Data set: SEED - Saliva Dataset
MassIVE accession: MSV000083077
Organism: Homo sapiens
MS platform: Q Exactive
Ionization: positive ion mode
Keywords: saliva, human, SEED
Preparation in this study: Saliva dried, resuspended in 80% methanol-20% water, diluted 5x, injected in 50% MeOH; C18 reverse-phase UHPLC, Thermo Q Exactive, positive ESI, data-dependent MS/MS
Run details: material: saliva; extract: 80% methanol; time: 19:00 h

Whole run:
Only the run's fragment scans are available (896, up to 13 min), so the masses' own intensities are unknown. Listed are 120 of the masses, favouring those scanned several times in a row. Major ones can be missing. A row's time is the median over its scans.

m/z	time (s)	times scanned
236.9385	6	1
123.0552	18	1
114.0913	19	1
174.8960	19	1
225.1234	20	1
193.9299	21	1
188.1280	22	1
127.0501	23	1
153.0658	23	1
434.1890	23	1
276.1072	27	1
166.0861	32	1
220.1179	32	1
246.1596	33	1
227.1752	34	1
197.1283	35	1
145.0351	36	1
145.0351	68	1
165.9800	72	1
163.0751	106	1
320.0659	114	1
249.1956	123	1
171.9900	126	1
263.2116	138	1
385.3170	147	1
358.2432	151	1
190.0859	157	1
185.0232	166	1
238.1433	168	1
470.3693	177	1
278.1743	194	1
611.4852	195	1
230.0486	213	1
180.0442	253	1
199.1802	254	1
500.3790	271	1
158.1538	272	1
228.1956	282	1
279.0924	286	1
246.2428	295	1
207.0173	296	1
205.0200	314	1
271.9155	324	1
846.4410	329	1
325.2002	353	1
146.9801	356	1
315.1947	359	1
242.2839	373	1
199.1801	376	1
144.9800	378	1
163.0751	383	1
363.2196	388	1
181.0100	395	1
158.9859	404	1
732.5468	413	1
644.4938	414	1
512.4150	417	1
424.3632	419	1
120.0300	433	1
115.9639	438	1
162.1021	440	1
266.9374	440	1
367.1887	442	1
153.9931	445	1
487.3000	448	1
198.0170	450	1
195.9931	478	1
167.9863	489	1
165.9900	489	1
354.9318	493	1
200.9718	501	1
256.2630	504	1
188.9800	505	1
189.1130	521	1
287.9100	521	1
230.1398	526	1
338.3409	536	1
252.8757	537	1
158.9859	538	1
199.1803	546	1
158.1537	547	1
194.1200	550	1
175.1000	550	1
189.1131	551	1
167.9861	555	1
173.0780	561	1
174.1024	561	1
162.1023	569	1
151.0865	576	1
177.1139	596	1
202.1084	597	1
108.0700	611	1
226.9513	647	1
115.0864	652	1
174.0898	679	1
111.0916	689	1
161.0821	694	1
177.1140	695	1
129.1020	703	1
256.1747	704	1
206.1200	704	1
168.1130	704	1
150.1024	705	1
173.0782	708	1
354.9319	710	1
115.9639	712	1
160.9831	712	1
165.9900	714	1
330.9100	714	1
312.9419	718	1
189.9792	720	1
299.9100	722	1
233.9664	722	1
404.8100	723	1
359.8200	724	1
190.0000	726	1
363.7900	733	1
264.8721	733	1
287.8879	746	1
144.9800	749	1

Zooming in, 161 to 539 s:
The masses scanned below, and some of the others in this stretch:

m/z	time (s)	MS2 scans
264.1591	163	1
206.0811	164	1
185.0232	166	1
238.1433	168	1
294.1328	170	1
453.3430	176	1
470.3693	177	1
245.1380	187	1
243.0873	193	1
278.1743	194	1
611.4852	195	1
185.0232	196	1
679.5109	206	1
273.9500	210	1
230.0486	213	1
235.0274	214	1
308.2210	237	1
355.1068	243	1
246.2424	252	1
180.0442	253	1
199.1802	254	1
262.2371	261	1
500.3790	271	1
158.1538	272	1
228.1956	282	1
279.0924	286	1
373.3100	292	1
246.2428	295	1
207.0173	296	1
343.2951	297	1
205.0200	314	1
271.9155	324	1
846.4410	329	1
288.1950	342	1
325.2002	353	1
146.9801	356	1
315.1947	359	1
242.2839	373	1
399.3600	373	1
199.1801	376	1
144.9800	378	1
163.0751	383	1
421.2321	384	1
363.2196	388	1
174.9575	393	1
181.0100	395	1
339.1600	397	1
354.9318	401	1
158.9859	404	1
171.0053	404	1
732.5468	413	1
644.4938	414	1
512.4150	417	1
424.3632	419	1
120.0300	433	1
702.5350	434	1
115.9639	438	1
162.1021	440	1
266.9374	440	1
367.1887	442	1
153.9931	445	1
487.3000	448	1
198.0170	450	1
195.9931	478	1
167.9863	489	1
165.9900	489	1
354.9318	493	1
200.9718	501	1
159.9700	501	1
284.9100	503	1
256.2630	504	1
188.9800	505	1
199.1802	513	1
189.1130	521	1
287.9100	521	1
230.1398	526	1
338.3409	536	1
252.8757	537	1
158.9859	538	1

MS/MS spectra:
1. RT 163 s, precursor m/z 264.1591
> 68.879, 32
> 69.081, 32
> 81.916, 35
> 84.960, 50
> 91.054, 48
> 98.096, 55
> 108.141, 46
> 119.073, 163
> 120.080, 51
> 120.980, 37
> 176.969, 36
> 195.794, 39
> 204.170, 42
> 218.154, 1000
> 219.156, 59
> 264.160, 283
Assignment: Likely formula C15H21NO3 ([M+H]+, ion C15H22NO3+). Class: Carboxylic acids and derivatives.
Fragment ions: 91.054 = C7H7+ | 98.096 = C6H12N+ | 119.073 = C8H9N+• | 120.080 = C8H10N+ | 218.154 = C14H20NO+ (loss of CH2O2) | 264.160 = C15H22NO3+ precursor

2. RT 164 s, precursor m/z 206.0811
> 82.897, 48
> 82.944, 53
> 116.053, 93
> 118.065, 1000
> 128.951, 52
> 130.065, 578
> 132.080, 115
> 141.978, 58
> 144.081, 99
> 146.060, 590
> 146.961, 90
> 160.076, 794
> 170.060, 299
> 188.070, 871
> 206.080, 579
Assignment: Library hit: Indolelactic acid; C11H11NO3; [M+H]+; O=C(O)C(O)Cc1c[nH]c2ccccc12. (Indoles and derivatives).
Fragment ions: 118.065 = C8H8N+ (piece *c1c[nH]c2ccccc12) | 130.065 = C9H8N+ indolylmethyl (quinolinium) | 132.080 = C9H10N+ (piece *Cc1c[nH]c2ccccc12) | 144.081 = C10H10N+ (loss of CH2O3) | 146.060 = C9H8NO+ (loss of C2H4O2) | 160.076 = C10H10NO+ (loss of CH2O2) | 170.060 = C11H8NO+ (loss of 2 H2O) | 188.070 = C11H10NO2+ (loss of H2O) | 206.080 = C11H12NO3+ precursor

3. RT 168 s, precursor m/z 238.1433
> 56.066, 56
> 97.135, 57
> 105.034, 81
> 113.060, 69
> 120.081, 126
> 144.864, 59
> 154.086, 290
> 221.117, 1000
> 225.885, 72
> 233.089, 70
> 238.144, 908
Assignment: The ion is C13H20NO3+.
Fragment ions: 105.034 = C7H5O+ | 113.060 = C6H9O2+ | 120.081 = C8H10N+ | 154.086 = C8H12NO2+ (loss of C5H8O) | 221.117 = C13H17O3+ (loss of NH3) | 238.144 = C13H20NO3+ precursor

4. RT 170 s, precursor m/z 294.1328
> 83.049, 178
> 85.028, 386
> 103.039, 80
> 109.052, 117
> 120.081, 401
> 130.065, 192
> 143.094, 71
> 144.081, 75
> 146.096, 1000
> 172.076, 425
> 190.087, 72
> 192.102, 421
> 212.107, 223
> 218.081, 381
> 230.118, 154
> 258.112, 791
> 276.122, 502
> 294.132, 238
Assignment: Likely formula C15H19NO5 ([M+H]+, ion C15H20NO5+). Class: Carboxylic acids and derivatives.
Fragment ions: 83.049 = C5H7O+ | 85.028 = C4H5O2+ | 103.039 = C4H7O3+ | 109.052 = C6H7NO+• | 120.081 = C8H10N+ | 130.065 = C9H8N+ | 144.081 = C10H10N+ | 146.096 = C10H12N+ | 172.076 = C11H10NO+ | 190.087 = C11H12NO2+ | 192.102 = C11H14NO2+ | 212.107 = C14H14NO+ | 218.081 = C12H12NO3+ (loss of C3H8O2) | 230.118 = C14H16NO2+ (loss of CH2O2 + H2O) | 258.112 = C15H16NO3+ (loss of 2 H2O) | 276.122 = C15H18NO4+ (loss of H2O) | 294.132 = C15H20NO5+ precursor

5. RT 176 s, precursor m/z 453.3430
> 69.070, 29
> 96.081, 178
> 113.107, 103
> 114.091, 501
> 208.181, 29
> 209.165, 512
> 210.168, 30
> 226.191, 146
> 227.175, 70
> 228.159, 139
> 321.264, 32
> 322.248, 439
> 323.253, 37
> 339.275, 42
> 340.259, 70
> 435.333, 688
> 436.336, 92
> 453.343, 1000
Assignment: The ion is C24H45N4O4+. Class: Lactams.
Fragment ions: 69.070 = C5H9+ | 96.081 = C6H10N+ | 113.107 = C6H13N2+ | 114.091 = C6H12NO+ | 208.181 = C12H22N3+ | 209.165 = C12H21N2O+ | 226.191 = C12H24N3O+ | 227.175 = C12H23N2O2+ | 228.159 = C12H22NO3+ | 321.264 = C18H33N4O+ | 322.248 = C18H32N3O2+ | 339.275 = C18H35N4O2+ | 340.259 = C18H34N3O3+ | 435.333 = C24H43N4O3+ (loss of H2O) | 453.343 = C24H45N4O4+ precursor

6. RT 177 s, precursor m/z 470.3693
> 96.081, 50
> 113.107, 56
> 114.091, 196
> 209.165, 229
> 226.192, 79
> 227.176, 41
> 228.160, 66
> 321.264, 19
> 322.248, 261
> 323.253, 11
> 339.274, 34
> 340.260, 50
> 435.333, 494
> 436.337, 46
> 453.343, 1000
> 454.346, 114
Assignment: [M+NH4]+ of C24H44N4O4; best candidate, uncertain: O=C1CCCCCNC(=O)CCCCCNC(=O)CCCCCNC(=O)CCCCCN1. Class: Lactams.
Fragment ions: 96.081 = C6H10N+ | 113.107 = C6H13N2+ | 114.091 = C6H12NO+ | 209.165 = C12H21N2O+ | 226.192 = C12H24N3O+ | 227.176 = C12H23N2O2+ | 228.160 = C12H22NO3+ | 322.248 = C18H32N3O2+ | 340.260 = C18H34N3O3+ | 435.333 = C24H43N4O3+ (loss of H2O + NH3) | 453.343 = C24H45N4O4+ (loss of NH3)
Candidates for C24H44N4O4 [M+NH4]+, with the chance of each: 63% O=C1CCCCCNC(=O)CCCCCNC(=O)CCCCCNC(=O)CCCCCN1 | 37% something else

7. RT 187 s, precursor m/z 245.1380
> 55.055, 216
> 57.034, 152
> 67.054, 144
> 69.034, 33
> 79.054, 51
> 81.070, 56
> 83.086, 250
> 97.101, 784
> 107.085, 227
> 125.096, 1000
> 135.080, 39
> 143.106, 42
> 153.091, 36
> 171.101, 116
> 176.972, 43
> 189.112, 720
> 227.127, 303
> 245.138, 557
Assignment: The ion is C12H21O5+.
Fragment ions: 55.055 = C4H7+ | 57.034 = C3H5O+ | 67.054 = C5H7+ | 79.054 = C6H7+ | 81.070 = C6H9+ | 83.086 = C6H11+ | 97.101 = C7H13+ | 107.085 = C8H11+ | 125.096 = C8H13O+ | 143.106 = C8H15O2+ | 171.101 = C9H15O3+ (loss of C3H6O2) | 189.112 = C9H17O4+ (loss of C3H4O) | 227.127 = C12H19O4+ (loss of H2O) | 245.138 = C12H21O5+ precursor

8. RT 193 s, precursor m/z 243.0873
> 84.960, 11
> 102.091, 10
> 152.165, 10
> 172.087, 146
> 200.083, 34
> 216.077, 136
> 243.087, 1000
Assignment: C12H10N4O2, seen as [M+H]+; assigned to lumichrome, Cc1cc2nc3[nH]c(=O)[nH]c(=O)c3nc2cc1C. Class: Pteridines and derivatives.
Fragment ions: 172.087 = C10H10N3+ (loss of C2HNO2) | 200.083 = C11H10N3O+ (loss of HNCO) | 216.077 = C11H10N3O2+ (loss of HCN) | 243.087 = C12H11N4O2+ precursor
Candidates for C12H10N4O2 [M+H]+, with the chance of each: 93% lumichrome, Cc1cc2nc3[nH]c(=O)[nH]c(=O)c3nc2cc1C | 7% something else

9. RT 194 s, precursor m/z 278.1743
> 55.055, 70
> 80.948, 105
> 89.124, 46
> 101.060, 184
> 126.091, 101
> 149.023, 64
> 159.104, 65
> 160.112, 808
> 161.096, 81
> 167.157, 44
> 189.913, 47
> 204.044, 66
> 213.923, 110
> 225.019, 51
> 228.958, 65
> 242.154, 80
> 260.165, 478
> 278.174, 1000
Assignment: Likely formula C16H23NO3 ([M+H]+, ion C16H24NO3+). Class: Organooxygen compounds.
Fragment ions: 55.055 = C4H7+ | 101.060 = C5H9O2+ | 126.091 = C7H12NO+ | 149.023 = C8H5O3+ | 160.112 = C11H14N+ | 161.096 = C11H13O+ | 242.154 = C16H20NO+ (loss of 2 H2O) | 260.165 = C16H22NO2+ (loss of H2O) | 278.174 = C16H24NO3+ precursor

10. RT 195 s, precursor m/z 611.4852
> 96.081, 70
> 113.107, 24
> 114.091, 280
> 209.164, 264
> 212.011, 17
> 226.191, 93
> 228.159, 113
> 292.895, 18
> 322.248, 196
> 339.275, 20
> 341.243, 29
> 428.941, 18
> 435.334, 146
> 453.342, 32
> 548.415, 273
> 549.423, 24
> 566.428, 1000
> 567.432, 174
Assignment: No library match. Formula: undetermined. Neutral losses: C2H7N to 566.428.

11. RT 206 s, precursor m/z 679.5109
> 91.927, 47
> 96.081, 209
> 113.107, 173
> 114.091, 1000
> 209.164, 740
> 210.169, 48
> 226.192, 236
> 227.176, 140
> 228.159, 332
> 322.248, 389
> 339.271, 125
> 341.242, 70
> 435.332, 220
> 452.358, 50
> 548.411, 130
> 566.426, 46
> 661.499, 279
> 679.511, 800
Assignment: The ion is C36H67N6O6+. Class: Lactams.
Fragment ions: 96.081 = C6H10N+ | 113.107 = C6H13N2+ | 114.091 = C6H12NO+ | 209.164 = C12H21N2O+ | 226.192 = C12H24N3O+ | 227.176 = C12H23N2O2+ | 228.159 = C12H22NO3+ | 339.271 = C13H35N6O4+ | 341.242 = C18H33N2O4+ | 435.332 = C24H43N4O3+ | 452.358 = C24H46N5O3+ | 566.426 = C30H56N5O5+ | 661.499 = C36H65N6O5+ (loss of H2O) | 679.511 = C36H67N6O6+ precursor

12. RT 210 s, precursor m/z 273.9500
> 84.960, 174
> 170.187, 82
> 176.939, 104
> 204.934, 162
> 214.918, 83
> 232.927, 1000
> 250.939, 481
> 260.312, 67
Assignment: Likely inorganic or metal-containing ion.

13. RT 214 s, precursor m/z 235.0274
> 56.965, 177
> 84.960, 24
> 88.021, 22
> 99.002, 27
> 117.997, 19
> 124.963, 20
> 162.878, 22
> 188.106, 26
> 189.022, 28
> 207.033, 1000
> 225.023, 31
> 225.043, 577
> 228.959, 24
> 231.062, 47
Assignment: Likely siloxane background ion.

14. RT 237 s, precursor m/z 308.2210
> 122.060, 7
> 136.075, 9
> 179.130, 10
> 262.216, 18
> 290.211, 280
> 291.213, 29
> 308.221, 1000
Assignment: Likely formula C18H29NO3 ([M+H]+, ion C18H30NO3+).
Fragment ions: 262.216 = C17H28NO+ (loss of CH2O2) | 290.211 = C18H28NO2+ (loss of H2O) | 308.221 = C18H30NO3+ precursor
Candidates for C18H29NO3 [M+H]+, with the chance of each: 6% 1-hydroxy-12-(5-hydroxy-6-methylpyridin-2-yl)dodecan-6-one, Cc1nc(CCCCCCC(=O)CCCCCO)ccc1O | 4% 12-(4-hydroxyanilino)dodecanoic acid, O=C(O)CCCCCCCCCCCNc1ccc(O)cc1 | 3% O=C(O)CC1(CN2CC3(CCCCC3)CC2=O)CCCCC1 | 87% something else

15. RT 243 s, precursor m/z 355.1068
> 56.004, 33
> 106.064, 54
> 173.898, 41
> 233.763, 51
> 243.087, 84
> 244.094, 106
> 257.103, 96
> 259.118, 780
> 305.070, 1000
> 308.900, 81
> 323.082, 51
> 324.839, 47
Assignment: Likely formula C14H18N4O5S ([M+H]+, ion C14H19N4O5S+).
Fragment ions: 106.064 = C7H8N+ | 243.087 = C12H11N4O2+ | 244.094 = C12H12N4O2+• | 257.103 = C13H13N4O2+ | 259.118 = C13H15N4O2+ (loss of CH4O3S) | 305.070 = C13H13N4O3S+ | 323.082 = C13H15N4O4S+ (loss of CH4O)

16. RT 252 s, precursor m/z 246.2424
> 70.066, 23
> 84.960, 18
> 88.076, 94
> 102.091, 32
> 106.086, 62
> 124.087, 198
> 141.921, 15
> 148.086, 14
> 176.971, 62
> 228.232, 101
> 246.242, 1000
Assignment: The ion is C14H32NO2+. Class: Fatty Acyls.
Fragment ions: 228.232 = C14H30NO+ (loss of H2O) | 246.242 = C14H32NO2+ precursor

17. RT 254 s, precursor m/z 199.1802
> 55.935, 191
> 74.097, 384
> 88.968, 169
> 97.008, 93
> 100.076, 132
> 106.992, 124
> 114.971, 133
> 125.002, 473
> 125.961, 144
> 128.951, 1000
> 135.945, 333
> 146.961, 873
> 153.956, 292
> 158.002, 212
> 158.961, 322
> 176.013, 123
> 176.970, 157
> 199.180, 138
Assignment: The ion is C11H23N2O+. A better scan would help confirm this. Much of the strong signal is not assigned to this ion.

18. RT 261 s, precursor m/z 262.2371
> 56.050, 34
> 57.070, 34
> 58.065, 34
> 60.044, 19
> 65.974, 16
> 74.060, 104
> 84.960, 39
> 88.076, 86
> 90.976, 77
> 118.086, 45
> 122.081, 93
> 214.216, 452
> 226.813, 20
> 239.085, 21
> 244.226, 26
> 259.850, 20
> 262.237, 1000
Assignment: [M+H]+ of C14H31NO3; a weak lead is N,N-bis(2-hydroxyethyl)decan-1-amine oxide, CCCCCCCCCC[N+]([O-])(CCO)CCO or something close to it.
Fragment ions: 56.050 = C3H6N+ | 57.070 = C4H9+ | 58.065 = C3H8N+ | 60.044 = C2H6NO+ | 74.060 = C3H8NO+ | 88.076 = C4H10NO+ | 118.086 = C5H12NO2+ | 122.081 = C4H12NO3+ | 214.216 = C13H28NO+ (loss of CH4O2) | 244.226 = C14H30NO2+ (loss of H2O) | 262.237 = C14H32NO3+ precursor

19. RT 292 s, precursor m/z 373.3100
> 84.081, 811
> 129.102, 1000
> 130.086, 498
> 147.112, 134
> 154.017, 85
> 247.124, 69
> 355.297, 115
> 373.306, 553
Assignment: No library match. Formula: undetermined.

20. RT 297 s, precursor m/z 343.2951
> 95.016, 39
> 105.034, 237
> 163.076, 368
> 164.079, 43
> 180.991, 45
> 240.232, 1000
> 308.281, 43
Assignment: The ion is C19H39N2O3+. Class: Carboxylic acids and derivatives.
Fragment ions: 105.034 = C7H5O+ | 163.076 = C10H11O2+ | 240.232 = C15H30NO+

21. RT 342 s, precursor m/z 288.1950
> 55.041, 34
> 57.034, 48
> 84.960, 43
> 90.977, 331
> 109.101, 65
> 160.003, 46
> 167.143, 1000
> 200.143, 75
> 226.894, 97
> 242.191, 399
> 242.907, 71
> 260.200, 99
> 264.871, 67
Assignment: Ion formula probably C18H26NO2+. A better scan would help confirm this.
Fragment ions: 57.034 = C3H5O+ | 109.101 = C8H13+ | 167.143 = C11H19O+ | 200.143 = C14H18N+ (loss of C4H8O2) | 242.191 = C17H24N+ (loss of CH2O2) | 260.200 = C17H26NO+ (loss of CO)

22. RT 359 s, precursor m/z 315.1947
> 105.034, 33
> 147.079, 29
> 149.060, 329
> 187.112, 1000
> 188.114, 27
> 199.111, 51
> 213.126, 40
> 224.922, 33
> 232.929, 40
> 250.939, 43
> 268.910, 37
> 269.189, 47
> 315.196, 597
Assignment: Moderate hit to 1,4a-dimethyl-9-oxo-7-propan-2-yl-3,4,10,10a-tetrahydro-2H-phenanthrene-1-carboxylic acid, CC(C)c1ccc2c(c1)C(=O)CC1C(C)(C(=O)O)CCCC21C; C20H26O3 as [M+H]+. The formula is firmer than the structure. (Prenol lipids).
Fragment ions: 187.112 = C13H15O+ | 199.111 = C14H15O+ | 213.126 = C15H17O+ | 269.189 = C19H25O+ (loss of CH2O2) | 315.196 = C20H27O3+ precursor

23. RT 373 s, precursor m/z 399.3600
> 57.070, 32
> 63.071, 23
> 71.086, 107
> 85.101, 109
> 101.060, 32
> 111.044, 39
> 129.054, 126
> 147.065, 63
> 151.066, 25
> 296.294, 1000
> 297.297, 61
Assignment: [M+H]+ of C23H46N2O3; probably pendecamaine, CCCCCCCCCCCCCCCC(=O)NCCC[N+](C)(C)CC(=O)[O-] or a near isomer. Class: Carboxylic acids and derivatives.
Fragment ions: 71.086 = C5H11+ | 85.101 = C6H13+ | 129.054 = C6H9O3+ | 296.294 = C19H38NO+

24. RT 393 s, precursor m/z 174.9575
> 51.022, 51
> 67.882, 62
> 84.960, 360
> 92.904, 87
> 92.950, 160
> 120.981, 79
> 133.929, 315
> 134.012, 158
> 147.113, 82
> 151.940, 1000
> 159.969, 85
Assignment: Likely inorganic or metal-containing ion.

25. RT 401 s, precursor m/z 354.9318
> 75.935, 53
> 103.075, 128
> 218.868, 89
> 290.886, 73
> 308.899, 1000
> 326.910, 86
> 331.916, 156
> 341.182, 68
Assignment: Likely inorganic or metal-containing ion.

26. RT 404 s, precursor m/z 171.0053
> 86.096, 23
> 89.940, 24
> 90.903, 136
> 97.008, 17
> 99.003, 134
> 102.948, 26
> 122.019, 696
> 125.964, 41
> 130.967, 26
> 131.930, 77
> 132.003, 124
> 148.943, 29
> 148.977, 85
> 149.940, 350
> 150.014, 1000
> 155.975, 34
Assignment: Ion formula probably C8H4NaO3+. This ion alone may not settle the call. Much of the strong signal is not assigned to this ion.

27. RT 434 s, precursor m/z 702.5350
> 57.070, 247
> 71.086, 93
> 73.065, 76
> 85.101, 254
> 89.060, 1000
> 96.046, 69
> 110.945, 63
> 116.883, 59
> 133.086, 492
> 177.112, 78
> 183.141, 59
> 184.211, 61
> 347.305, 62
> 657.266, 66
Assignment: Likely formula C35H72O12 ([M+NH4]+, ion C35H76NO12+). Class: Organooxygen compounds.
Fragment ions: 57.070 = C4H9+ | 71.086 = C5H11+ | 73.065 = C4H9O+ | 85.101 = C6H13+ | 89.060 = C4H9O2+ | 133.086 = C6H13O3+ | 177.112 = C8H17O4+

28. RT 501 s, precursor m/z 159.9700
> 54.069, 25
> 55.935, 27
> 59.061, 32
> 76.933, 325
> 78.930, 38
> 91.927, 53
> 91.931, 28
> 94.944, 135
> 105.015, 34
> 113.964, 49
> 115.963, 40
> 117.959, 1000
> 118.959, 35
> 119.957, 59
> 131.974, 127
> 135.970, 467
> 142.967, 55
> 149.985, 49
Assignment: Likely inorganic or metal-containing ion.

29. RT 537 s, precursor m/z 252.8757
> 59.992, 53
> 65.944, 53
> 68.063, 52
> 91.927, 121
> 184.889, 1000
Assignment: Likely inorganic or metal-containing ion.

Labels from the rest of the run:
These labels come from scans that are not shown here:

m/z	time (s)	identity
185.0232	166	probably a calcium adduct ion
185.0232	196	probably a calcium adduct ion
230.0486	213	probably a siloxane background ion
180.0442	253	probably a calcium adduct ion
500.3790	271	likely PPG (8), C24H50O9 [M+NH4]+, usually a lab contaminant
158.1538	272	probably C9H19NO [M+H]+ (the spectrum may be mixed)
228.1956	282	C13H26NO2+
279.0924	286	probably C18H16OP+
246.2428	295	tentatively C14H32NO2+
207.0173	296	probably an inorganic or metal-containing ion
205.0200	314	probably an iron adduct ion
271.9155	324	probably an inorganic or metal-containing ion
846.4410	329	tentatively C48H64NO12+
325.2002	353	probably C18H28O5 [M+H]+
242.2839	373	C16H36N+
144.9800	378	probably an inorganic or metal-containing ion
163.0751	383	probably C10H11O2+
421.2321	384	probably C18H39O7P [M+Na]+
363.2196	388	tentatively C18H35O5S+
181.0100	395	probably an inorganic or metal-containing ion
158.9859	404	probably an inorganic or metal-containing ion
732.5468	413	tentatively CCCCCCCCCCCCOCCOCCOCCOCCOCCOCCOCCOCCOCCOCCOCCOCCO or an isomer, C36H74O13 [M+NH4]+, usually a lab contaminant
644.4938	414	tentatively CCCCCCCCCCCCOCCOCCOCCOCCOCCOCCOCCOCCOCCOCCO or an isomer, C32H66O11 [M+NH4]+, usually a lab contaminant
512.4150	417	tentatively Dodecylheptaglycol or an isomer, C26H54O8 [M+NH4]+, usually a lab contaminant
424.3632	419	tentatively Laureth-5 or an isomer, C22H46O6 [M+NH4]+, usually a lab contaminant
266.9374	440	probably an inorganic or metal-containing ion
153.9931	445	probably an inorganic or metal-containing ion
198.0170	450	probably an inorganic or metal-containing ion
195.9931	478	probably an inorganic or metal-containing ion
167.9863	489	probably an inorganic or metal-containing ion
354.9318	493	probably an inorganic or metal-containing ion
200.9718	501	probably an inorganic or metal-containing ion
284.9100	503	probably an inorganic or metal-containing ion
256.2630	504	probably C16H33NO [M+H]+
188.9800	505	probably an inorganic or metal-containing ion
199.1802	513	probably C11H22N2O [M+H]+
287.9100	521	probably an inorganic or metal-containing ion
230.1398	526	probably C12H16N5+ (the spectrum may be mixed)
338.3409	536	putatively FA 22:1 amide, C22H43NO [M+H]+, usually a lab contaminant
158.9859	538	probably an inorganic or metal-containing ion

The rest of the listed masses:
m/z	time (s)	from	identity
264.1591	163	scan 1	probably C15H21NO3 [M+H]+
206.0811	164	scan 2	putatively Indolelactic acid, C11H11NO3 [M+H]+
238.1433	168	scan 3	C13H20NO3+
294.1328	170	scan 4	probably C15H19NO5 [M+H]+
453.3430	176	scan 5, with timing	probably [M+H]+ of the molecule that gives 470.3693 (tentatively O=C1CCCCCNC(=O)CCCCCNC(=O)CCCCCNC(=O)CCCCCN1), usually a lab contaminant
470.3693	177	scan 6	tentatively O=C1CCCCCNC(=O)CCCCCNC(=O)CCCCCNC(=O)CCCCCN1, C24H44N4O4 [M+NH4]+, usually a lab contaminant
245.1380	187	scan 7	C12H21O5+
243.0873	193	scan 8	lumichrome, C12H10N4O2 [M+H]+
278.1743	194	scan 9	probably C16H23NO3 [M+H]+
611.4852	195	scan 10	unassigned
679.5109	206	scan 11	C36H67N6O6+
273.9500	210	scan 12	probably an inorganic or metal-containing ion
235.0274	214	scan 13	probably a siloxane background ion
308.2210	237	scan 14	probably C18H29NO3 [M+H]+
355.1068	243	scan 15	probably C14H18N4O5S [M+H]+
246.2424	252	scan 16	C14H32NO2+
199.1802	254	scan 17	probably C11H23N2O+ (the spectrum may be mixed)
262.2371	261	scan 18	tentatively N,N-bis(2-hydroxyethyl)decan-1-amine oxide or an isomer, C14H31NO3 [M+H]+, usually a lab contaminant
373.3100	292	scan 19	unassigned
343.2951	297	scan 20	C19H39N2O3+
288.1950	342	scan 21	tentatively C18H26NO2+
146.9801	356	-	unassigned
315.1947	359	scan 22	tentatively 1,4a-dimethyl-9-oxo-7-propan-2-yl-3,4,10,10a-tetrahydro-2H-phenanthrene-1-carboxylic acid or an isomer, C20H26O3 [M+H]+
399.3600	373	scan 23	likely pendecamaine or an isomer, C23H46N2O3 [M+H]+, usually a lab contaminant
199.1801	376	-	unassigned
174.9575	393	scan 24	probably an inorganic or metal-containing ion
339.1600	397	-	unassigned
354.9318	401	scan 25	probably an inorganic or metal-containing ion
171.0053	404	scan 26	tentatively C8H4NaO3+ (the spectrum may be mixed)
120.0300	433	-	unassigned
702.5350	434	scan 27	probably C35H72O12 [M+NH4]+
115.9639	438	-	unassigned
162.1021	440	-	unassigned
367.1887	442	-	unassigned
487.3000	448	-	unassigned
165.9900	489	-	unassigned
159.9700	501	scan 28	probably an inorganic or metal-containing ion
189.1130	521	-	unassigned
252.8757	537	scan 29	probably an inorganic or metal-containing ion

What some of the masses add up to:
- At 177 s, 2 masses probably come from one molecule, tentatively O=C1CCCCCNC(=O)CCCCCNC(=O)CCCCCNC(=O)CCCCCN1 (C24H44N4O4), usually a lab contaminant: 470.3693 [M+NH4]+ and 453.3430 [M+H]+.